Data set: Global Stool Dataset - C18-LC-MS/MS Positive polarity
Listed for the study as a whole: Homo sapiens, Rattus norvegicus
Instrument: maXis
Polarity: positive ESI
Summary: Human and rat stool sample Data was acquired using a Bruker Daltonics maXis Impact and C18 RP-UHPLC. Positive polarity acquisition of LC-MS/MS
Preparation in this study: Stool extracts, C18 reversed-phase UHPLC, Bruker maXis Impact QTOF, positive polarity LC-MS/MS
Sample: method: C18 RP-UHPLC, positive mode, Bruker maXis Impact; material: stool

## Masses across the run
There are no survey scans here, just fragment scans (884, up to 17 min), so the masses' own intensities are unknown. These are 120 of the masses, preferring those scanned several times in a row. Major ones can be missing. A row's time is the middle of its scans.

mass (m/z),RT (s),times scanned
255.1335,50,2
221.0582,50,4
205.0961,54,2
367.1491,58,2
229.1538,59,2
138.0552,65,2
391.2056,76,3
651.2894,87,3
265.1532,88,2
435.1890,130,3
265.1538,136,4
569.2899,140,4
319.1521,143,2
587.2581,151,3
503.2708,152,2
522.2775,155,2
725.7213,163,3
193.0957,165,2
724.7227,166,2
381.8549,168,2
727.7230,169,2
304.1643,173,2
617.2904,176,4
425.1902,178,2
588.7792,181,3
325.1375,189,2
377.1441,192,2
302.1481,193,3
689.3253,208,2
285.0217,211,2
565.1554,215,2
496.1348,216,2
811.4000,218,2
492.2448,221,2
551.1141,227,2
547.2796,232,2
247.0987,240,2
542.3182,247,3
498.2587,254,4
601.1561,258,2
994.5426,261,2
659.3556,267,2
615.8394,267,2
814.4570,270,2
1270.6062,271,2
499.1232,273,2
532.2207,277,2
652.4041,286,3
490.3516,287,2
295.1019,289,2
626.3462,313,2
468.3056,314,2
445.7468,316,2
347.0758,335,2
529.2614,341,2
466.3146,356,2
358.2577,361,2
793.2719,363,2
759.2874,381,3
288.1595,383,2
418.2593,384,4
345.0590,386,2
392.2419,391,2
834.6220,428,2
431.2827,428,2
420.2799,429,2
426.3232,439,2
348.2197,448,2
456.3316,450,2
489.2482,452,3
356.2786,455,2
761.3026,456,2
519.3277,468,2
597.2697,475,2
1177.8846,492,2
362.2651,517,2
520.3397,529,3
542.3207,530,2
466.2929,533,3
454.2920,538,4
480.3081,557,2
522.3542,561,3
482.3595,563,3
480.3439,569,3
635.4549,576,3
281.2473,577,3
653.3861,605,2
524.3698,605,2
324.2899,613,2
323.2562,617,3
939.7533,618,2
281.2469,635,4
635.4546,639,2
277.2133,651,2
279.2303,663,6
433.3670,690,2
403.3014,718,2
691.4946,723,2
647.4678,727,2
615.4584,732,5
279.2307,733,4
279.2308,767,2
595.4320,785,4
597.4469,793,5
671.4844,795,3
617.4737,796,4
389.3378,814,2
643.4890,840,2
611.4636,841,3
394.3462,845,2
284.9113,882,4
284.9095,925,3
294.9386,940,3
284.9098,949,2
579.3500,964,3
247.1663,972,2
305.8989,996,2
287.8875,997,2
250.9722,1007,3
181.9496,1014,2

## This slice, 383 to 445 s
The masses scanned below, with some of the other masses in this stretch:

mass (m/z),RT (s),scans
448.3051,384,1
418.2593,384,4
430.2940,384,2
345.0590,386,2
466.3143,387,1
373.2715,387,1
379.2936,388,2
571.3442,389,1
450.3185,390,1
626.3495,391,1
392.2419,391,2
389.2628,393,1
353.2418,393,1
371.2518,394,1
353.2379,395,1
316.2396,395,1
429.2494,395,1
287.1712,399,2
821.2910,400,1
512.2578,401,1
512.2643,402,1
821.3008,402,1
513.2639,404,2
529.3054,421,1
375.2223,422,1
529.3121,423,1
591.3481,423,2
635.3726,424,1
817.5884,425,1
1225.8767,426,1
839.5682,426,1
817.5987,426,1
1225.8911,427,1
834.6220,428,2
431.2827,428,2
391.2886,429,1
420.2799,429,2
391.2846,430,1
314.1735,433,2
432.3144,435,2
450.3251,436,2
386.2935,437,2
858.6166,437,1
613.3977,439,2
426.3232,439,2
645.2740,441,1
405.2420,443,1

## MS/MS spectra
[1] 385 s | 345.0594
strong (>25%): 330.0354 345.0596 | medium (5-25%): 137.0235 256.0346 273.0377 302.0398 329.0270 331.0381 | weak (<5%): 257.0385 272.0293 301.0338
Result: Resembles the [M+H]+ spectrum of Azaleatin (COc1cc(O)cc2oc(-c3ccc(O)c(O)c3)c(O)c(=O)c12, m/z 317.0656); the precursor differs by +CO. Ion C17H13O8+, neutral C17H12O8. The link is tentative.
Assigned peaks:
137.0235: C7H5O3+
273.0377: C14H9O6+
301.0338: C15H9O7+
329.0270: C16H9O8+
345.0596: C17H13O8+ (precursor)

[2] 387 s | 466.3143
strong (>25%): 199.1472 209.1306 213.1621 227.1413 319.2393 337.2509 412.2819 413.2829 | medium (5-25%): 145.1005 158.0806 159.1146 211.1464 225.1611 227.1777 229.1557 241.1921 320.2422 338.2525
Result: Formula C26H43NO6, ion [M+H]+. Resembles glycocholic acid (CC(CCC(=O)NCC(=O)O)C1CCC2C3C(O)CC4CC(O)CCC4(C)C3CC(O)C12C) but not peak for peak; possibly an isomer. Class: Steroids and steroid derivatives.
Assigned peaks:
145.1005: C11H13+
158.0806: C7H12NO3+
159.1146: C12H15+
199.1472: C15H19+
209.1306: C16H17+
211.1464: C16H19+
213.1621: C16H21+
225.1611: C17H21+
227.1413: C16H19O+
227.1777: C17H23+
229.1557: C16H21O+
241.1921: C18H25+
319.2393: C24H31+
337.2509: C24H33O+
412.2819: C26H38NO3+

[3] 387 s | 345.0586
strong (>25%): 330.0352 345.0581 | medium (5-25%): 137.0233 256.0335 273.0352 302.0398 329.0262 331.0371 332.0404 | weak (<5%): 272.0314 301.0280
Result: Composition C17H13O8+; not identified further. Likely class: Flavonoids.
Assigned peaks:
137.0233: C7H5O3+
273.0352: C14H9O6+
329.0262: C16H9O8+
345.0581: C17H13O8+ (precursor)

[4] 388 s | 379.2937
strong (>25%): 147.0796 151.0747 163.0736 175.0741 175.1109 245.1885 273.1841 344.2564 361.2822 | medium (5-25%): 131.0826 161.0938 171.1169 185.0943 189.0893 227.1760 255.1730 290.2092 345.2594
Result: Best ion formula, uncertain: C22H39N2O3+.
Assigned peaks:
131.0826: C5H11N2O2+
147.0796: C10H11O+
151.0747: C9H11O2+
161.0938: C11H13O+
163.0736: C10H11O2+
171.1169: C13H15+
175.0741: C11H11O2+
175.1109: C12H15O+
185.0943: C13H13O+
189.0893: C12H13O2+
227.1760: C12H23N2O2+
245.1885: C17H25O+
290.2092: C18H28NO2+
344.2564: C22H34NO2+
361.2822: C22H37N2O2+

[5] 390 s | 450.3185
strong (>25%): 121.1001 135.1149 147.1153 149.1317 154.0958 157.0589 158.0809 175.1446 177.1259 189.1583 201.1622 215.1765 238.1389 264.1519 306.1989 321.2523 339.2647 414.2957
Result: Likely formula C26H43NO5 ([M+H]+, ion C26H44NO5+). Likely class: Steroids and steroid derivatives.
Structure candidates for C26H43NO5 [M+H]+, most likely first:
0.28 glycodeoxycholic acid, CC(CCC(=O)NCC(=O)O)C1CCC2C3CCC4CC(O)CCC4(C)C3CC(O)C12C
0.06 CC(CCC(=O)NCC(=O)O)C1CCC2C3C(O)CC4C(O)CCCC4(C)C3CCC12C
0.66 other
Assigned peaks:
121.1001: C9H13+
135.1149: C10H15+
147.1153: C11H15+
149.1317: C11H17+
158.0809: C7H12NO3+
177.1259: C12H17O+
201.1622: C15H21+
215.1765: C16H23+
339.2647: C24H35O+
414.2957: C26H40NO3+

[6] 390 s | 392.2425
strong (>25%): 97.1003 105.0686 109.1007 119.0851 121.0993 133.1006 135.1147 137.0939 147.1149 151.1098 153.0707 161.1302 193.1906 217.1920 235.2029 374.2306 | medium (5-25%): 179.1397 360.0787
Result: Best ion formula, uncertain: C22H34NO5+. This scan alone may not settle the call.
Assigned peaks:
97.1003: C7H13+
105.0686: C8H9+
109.1007: C8H13+
119.0851: C9H11+
121.0993: C9H13+
133.1006: C10H13+
135.1147: C10H15+
137.0939: C9H13O+
147.1149: C11H15+
151.1098: C10H15O+
153.0707: C12H9+
161.1302: C12H17+
217.1920: C16H25+
235.2029: C16H27O+
374.2306: C22H32NO4+

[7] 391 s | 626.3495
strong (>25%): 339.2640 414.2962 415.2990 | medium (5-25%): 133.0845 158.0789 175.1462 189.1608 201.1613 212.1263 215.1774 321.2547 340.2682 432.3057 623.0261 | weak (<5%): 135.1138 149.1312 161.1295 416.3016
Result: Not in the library, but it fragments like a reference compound (CC(CCC(=O)O)C1CCC2C3CCC4CC(OC5OC(C(=O)O)C(O)C(O)C5O)CCC4(C)C3CC(O)C12C) offset by +57.0215 = +C2H3NO. Formula C32H51NO11, [M+H]+. Treat the relationship as a lead only.
Assigned peaks:
149.1312: C11H17+
175.1462: C13H19+
201.1613: C15H21+
215.1774: C16H23+
321.2547: C24H33+
339.2640: C24H35O+

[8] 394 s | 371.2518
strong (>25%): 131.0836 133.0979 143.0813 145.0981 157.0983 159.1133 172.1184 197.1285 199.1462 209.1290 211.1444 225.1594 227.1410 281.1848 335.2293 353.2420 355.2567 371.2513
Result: Tentative formulas, best first: C19H35N2O5+, score 0.77. If right, neutral C19H34N2O5, [M+H]+. If C19H35N2O5+: fragment formulas: 353.2420 C19H33N2O4+, 335.2293 C19H31N2O3+, 281.1848 C15H25N2O3+, 227.1410 C16H19O+, 225.1594 C12H21N2O2+, 211.1444 C11H19N2O2+, 209.1290 C11H17N2O2+, 199.1462 C15H19+, 197.1285 C10H17N2O2+, 159.1133 C7H15N2O2+, 157.0983 C7H13N2O2+, 145.0981 C6H13N2O2+, 143.0813 C6H11N2O2+, 133.0979 C5H13N2O2+, 131.0836 C10H11+. Losses from the precursor: H2O to 353.2420, 2 H2O to 335.2293.

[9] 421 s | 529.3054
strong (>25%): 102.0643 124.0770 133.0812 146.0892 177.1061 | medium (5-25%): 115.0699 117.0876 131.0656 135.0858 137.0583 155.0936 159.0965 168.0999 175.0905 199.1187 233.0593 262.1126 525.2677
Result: Fragments with one fitting formula: 124.0770 C7H10NO+, 102.0643 C3H8N3O+.

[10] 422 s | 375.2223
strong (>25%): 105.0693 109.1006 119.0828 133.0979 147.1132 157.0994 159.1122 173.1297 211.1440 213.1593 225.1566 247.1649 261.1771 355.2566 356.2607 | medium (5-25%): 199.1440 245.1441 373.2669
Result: Best ion formula, uncertain: C16H31N4O6+. The call may need more than this one scan.
Assigned peaks:
105.0693: C8H9+
109.1006: C8H13+
119.0828: C4H11N2O2+
133.0979: C5H13N2O2+
147.1132: C6H15N2O2+
157.0994: C12H13+
159.1122: C7H15N2O2+
173.1297: C8H17N2O2+
199.1440: C10H19N2O2+
211.1440: C11H19N2O2+
213.1593: C11H21N2O2+
247.1649: C11H23N2O4+
261.1771: C12H25N2O4+

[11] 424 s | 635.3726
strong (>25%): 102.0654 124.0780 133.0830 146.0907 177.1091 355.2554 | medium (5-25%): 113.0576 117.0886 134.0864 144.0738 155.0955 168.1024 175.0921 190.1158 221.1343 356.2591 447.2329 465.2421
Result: Best ion formula, uncertain: C33H56NaO10+. This ion alone may not settle the call. Some main peaks are unassigned, so the spectrum may be mixed.

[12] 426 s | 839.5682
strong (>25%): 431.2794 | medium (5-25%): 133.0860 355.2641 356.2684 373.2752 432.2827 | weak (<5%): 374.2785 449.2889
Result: Composition C48H80NaO10+; not identified further. Likely class: Steroids and steroid derivatives.
Assigned peaks:
355.2641: C24H35O2+
373.2752: C24H37O3+

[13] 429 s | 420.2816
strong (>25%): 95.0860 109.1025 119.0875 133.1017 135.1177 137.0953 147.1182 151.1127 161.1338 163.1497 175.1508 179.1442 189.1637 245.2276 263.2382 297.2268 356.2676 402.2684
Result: Losses from the precursor: H2O to 402.2684, CH2O2 + H2O to 356.2676. Fragments with one fitting formula: 151.1127 C10H15O+, 135.1177 C10H15+, 109.1025 C8H13+, 95.0860 C7H11+.

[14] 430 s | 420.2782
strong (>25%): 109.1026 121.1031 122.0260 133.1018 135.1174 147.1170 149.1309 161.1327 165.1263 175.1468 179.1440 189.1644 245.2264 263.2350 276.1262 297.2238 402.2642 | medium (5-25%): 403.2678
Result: Losses from the precursor: H2O to 402.2642. Fragments with one fitting formula: 135.1174 C10H15+.

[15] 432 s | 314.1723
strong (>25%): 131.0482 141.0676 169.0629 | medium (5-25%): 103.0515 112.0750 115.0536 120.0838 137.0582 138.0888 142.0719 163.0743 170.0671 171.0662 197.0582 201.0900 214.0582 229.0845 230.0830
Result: Best ion formula, uncertain: C19H24NO3+. This scan alone may not settle the call.
Assigned peaks:
112.0750: C6H10NO+
115.0536: C9H7+
131.0482: C9H7O+
137.0582: C8H9O2+
141.0676: C11H9+
163.0743: C10H11O2+
169.0629: C12H9O+
197.0582: C13H9O2+
201.0900: C13H13O2+
229.0845: C14H13O3+

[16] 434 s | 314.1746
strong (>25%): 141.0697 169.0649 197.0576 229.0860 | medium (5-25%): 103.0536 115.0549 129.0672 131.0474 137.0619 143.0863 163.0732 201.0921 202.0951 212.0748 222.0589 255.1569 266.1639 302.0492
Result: Best ion formula, uncertain: C19H24NO3+.
Assigned peaks:
103.0536: C8H7+
115.0549: C9H7+
131.0474: C9H7O+
141.0697: C11H9+
143.0863: C11H11+
163.0732: C10H11O2+
169.0649: C12H9O+
197.0576: C13H9O2+
201.0921: C13H13O2+
229.0860: C14H13O3+

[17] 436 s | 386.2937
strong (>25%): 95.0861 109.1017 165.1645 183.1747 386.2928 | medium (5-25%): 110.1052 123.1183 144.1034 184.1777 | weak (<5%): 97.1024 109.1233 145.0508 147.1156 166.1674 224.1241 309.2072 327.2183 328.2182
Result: Composition C21H40NO5+; not identified further.
Assigned peaks:
95.0861: C7H11+
97.1024: C7H13+
109.1017: C8H13+
145.0508: C6H9O4+
147.1156: C11H15+
165.1645: C12H21+
183.1747: C12H23O+
309.2072: C18H29O4+
327.2183: C18H31O5+
386.2928: C21H40NO5+ (precursor)

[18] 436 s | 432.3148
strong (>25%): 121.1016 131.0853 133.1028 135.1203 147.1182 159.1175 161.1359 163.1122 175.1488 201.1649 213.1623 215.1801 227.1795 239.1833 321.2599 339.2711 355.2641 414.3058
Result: Best ion formula, uncertain: C26H42NO4+.
Assigned peaks:
121.1016: C9H13+
131.0853: C10H11+
159.1175: C12H15+
163.1122: C11H15O+
175.1488: C13H19+
201.1649: C15H21+
213.1623: C16H21+
215.1801: C16H23+
227.1795: C17H23+
321.2599: C24H33+
355.2641: C24H35O2+

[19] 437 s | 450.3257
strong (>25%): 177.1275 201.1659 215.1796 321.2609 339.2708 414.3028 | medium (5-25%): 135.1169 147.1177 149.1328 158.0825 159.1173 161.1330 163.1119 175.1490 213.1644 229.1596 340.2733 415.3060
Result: Likely Glycoursodeoxycholic acid, CC(CCC(=O)NCC(=O)O)C1CCC2C3C(O)CC4CC(O)CCC4(C)C3CCC12C (C26H43NO5, [M+H]+).
Structure candidates for C26H43NO5 [M+H]+, most likely first:
0.83 Glycoursodeoxycholic acid, CC(CCC(=O)NCC(=O)O)C1CCC2C3C(O)CC4CC(O)CCC4(C)C3CCC12C
0.03 glycodeoxycholic acid, CC(CCC(=O)NCC(=O)O)C1CCC2C3CCC4CC(O)CCC4(C)C3CC(O)C12C
0.14 other
Assigned peaks:
135.1169: C10H15+
147.1177: C11H15+
149.1328: C11H17+
159.1173: C12H15+
161.1330: C12H17+
163.1119: C11H15O+
175.1490: C13H19+
177.1275: C12H17O+
213.1644: C16H21+
215.1796: C16H23+
229.1596: C16H21O+
321.2609: C17H37O5+
339.2708: C24H35O+
414.3028: C26H40NO3+

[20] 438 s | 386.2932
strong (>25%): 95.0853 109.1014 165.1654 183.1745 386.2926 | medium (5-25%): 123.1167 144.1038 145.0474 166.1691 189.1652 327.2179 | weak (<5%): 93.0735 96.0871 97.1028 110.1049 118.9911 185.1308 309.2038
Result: Composition C21H40NO5+; not identified further.
Assigned peaks:
95.0853: C7H11+
109.1014: C8H13+
123.1167: C9H15+
145.0474: C6H9O4+
183.1745: C12H23O+
185.1308: C14H17+
189.1652: C14H21+
309.2038: C18H29O4+
327.2179: C18H31O5+
386.2926: C21H40NO5+ (precursor)

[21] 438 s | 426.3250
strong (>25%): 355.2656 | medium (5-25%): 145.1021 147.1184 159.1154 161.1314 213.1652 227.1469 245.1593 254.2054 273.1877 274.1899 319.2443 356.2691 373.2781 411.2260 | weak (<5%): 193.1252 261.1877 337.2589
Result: Best ion formula, uncertain: C24H44NO5+. This scan alone may not settle the call.
Structure candidates for C24H40O5 [M+NH4]+, most likely first:
0.18 Muricholic acid, CC(CCC(=O)O)C1CCC2C3C(O)C(O)C4CC(O)CCC4(C)C3CCC12C
0.09 cholic acid, CC(CCC(=O)O)C1CCC2C3C(O)CC4CC(O)CCC4(C)C3CC(O)C12C
0.03 CC(CCC(=O)O)C1CC(O)C2C3CCC4CC(O)CCC4(C)C3C(O)CC12C
0.70 other
Assigned peaks:
145.1021: C11H13+
159.1154: C12H15+
161.1314: C12H17+
213.1652: C16H21+
319.2443: C17H35O5+
355.2656: C24H35O2+

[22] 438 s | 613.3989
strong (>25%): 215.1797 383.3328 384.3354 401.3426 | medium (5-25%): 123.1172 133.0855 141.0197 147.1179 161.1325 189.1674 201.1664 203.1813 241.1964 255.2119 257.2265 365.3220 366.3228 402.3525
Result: Likely formula C33H56O10 ([M+H]+, ion C33H57O10+). Likely class: Steroids and steroid derivatives.
Assigned peaks:
123.1172: C9H15+
133.0855: C6H13O3+
147.1179: C11H15+
161.1325: C12H17+
215.1797: C16H23+
241.1964: C18H25+
255.2119: C19H27+
257.2265: C19H29+
383.3328: C27H43O+
401.3426: C27H45O2+

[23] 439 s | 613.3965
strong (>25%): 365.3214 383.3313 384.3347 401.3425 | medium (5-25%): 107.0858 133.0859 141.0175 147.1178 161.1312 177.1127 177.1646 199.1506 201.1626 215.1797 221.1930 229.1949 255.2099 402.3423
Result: Likely formula C33H56O10 ([M+H]+, ion C33H57O10+).
Structure candidates for C33H56O10 [M+H]+, most likely first:
0.24 cholestane-3,7,12,25-tetrol-3-glucuronide, CC(CCCC(C)(C)O)C1CCC2C3C(O)CC4CC(OC5OC(C(=O)O)C(O)C(O)C5O)CCC4(C)C3CC(O)C12C
0.76 other
Assigned peaks:
107.0858: C8H11+
133.0859: C6H13O3+
141.0175: C6H5O4+
147.1178: C11H15+
161.1312: C12H17+
177.1127: C8H17O4+
177.1646: C13H21+
201.1626: C15H21+
215.1797: C16H23+
229.1949: C17H25+
255.2099: C19H27+
383.3313: C27H43O+
401.3425: C27H45O2+

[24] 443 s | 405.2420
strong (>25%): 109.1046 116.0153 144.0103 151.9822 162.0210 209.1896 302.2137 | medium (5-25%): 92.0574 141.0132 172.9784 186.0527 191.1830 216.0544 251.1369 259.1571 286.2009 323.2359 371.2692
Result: Not annotated.

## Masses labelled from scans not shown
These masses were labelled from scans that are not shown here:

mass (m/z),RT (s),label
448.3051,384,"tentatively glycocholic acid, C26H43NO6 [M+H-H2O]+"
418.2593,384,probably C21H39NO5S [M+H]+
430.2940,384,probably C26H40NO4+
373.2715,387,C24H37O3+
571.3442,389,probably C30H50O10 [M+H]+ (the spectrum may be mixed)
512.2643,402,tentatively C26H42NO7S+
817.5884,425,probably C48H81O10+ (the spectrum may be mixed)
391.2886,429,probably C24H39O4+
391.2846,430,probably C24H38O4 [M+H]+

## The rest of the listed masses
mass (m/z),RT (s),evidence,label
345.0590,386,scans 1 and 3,probably C17H12O8 [M+H]+
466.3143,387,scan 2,"tentatively glycocholic acid or an isomer, C26H43NO6 [M+H]+"
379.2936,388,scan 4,tentatively C22H39N2O3+
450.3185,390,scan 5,probably C26H43NO5 [M+H]+
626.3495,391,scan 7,probably C32H51NO11 [M+H]+
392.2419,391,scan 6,tentatively C22H34NO5+
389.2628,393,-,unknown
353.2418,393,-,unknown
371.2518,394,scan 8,unknown
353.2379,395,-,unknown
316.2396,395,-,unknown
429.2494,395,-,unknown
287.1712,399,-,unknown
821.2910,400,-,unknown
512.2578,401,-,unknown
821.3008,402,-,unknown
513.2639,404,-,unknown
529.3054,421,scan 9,unknown
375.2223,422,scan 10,tentatively C16H31N4O6+
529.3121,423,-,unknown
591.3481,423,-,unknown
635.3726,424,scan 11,tentatively C33H56NaO10+ (the spectrum may be mixed)
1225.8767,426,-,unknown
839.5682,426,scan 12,C48H80NaO10+
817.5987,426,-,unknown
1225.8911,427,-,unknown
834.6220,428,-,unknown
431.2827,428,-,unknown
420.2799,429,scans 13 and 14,unknown
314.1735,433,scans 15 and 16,tentatively C19H24NO3+
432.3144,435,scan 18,tentatively C26H42NO4+
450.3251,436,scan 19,"likely Glycoursodeoxycholic acid, C26H43NO5 [M+H]+"
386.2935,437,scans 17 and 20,C21H40NO5+
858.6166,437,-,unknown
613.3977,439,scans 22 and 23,probably C33H56O10 [M+H]+
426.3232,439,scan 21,tentatively C24H44NO5+
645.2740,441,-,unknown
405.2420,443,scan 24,unknown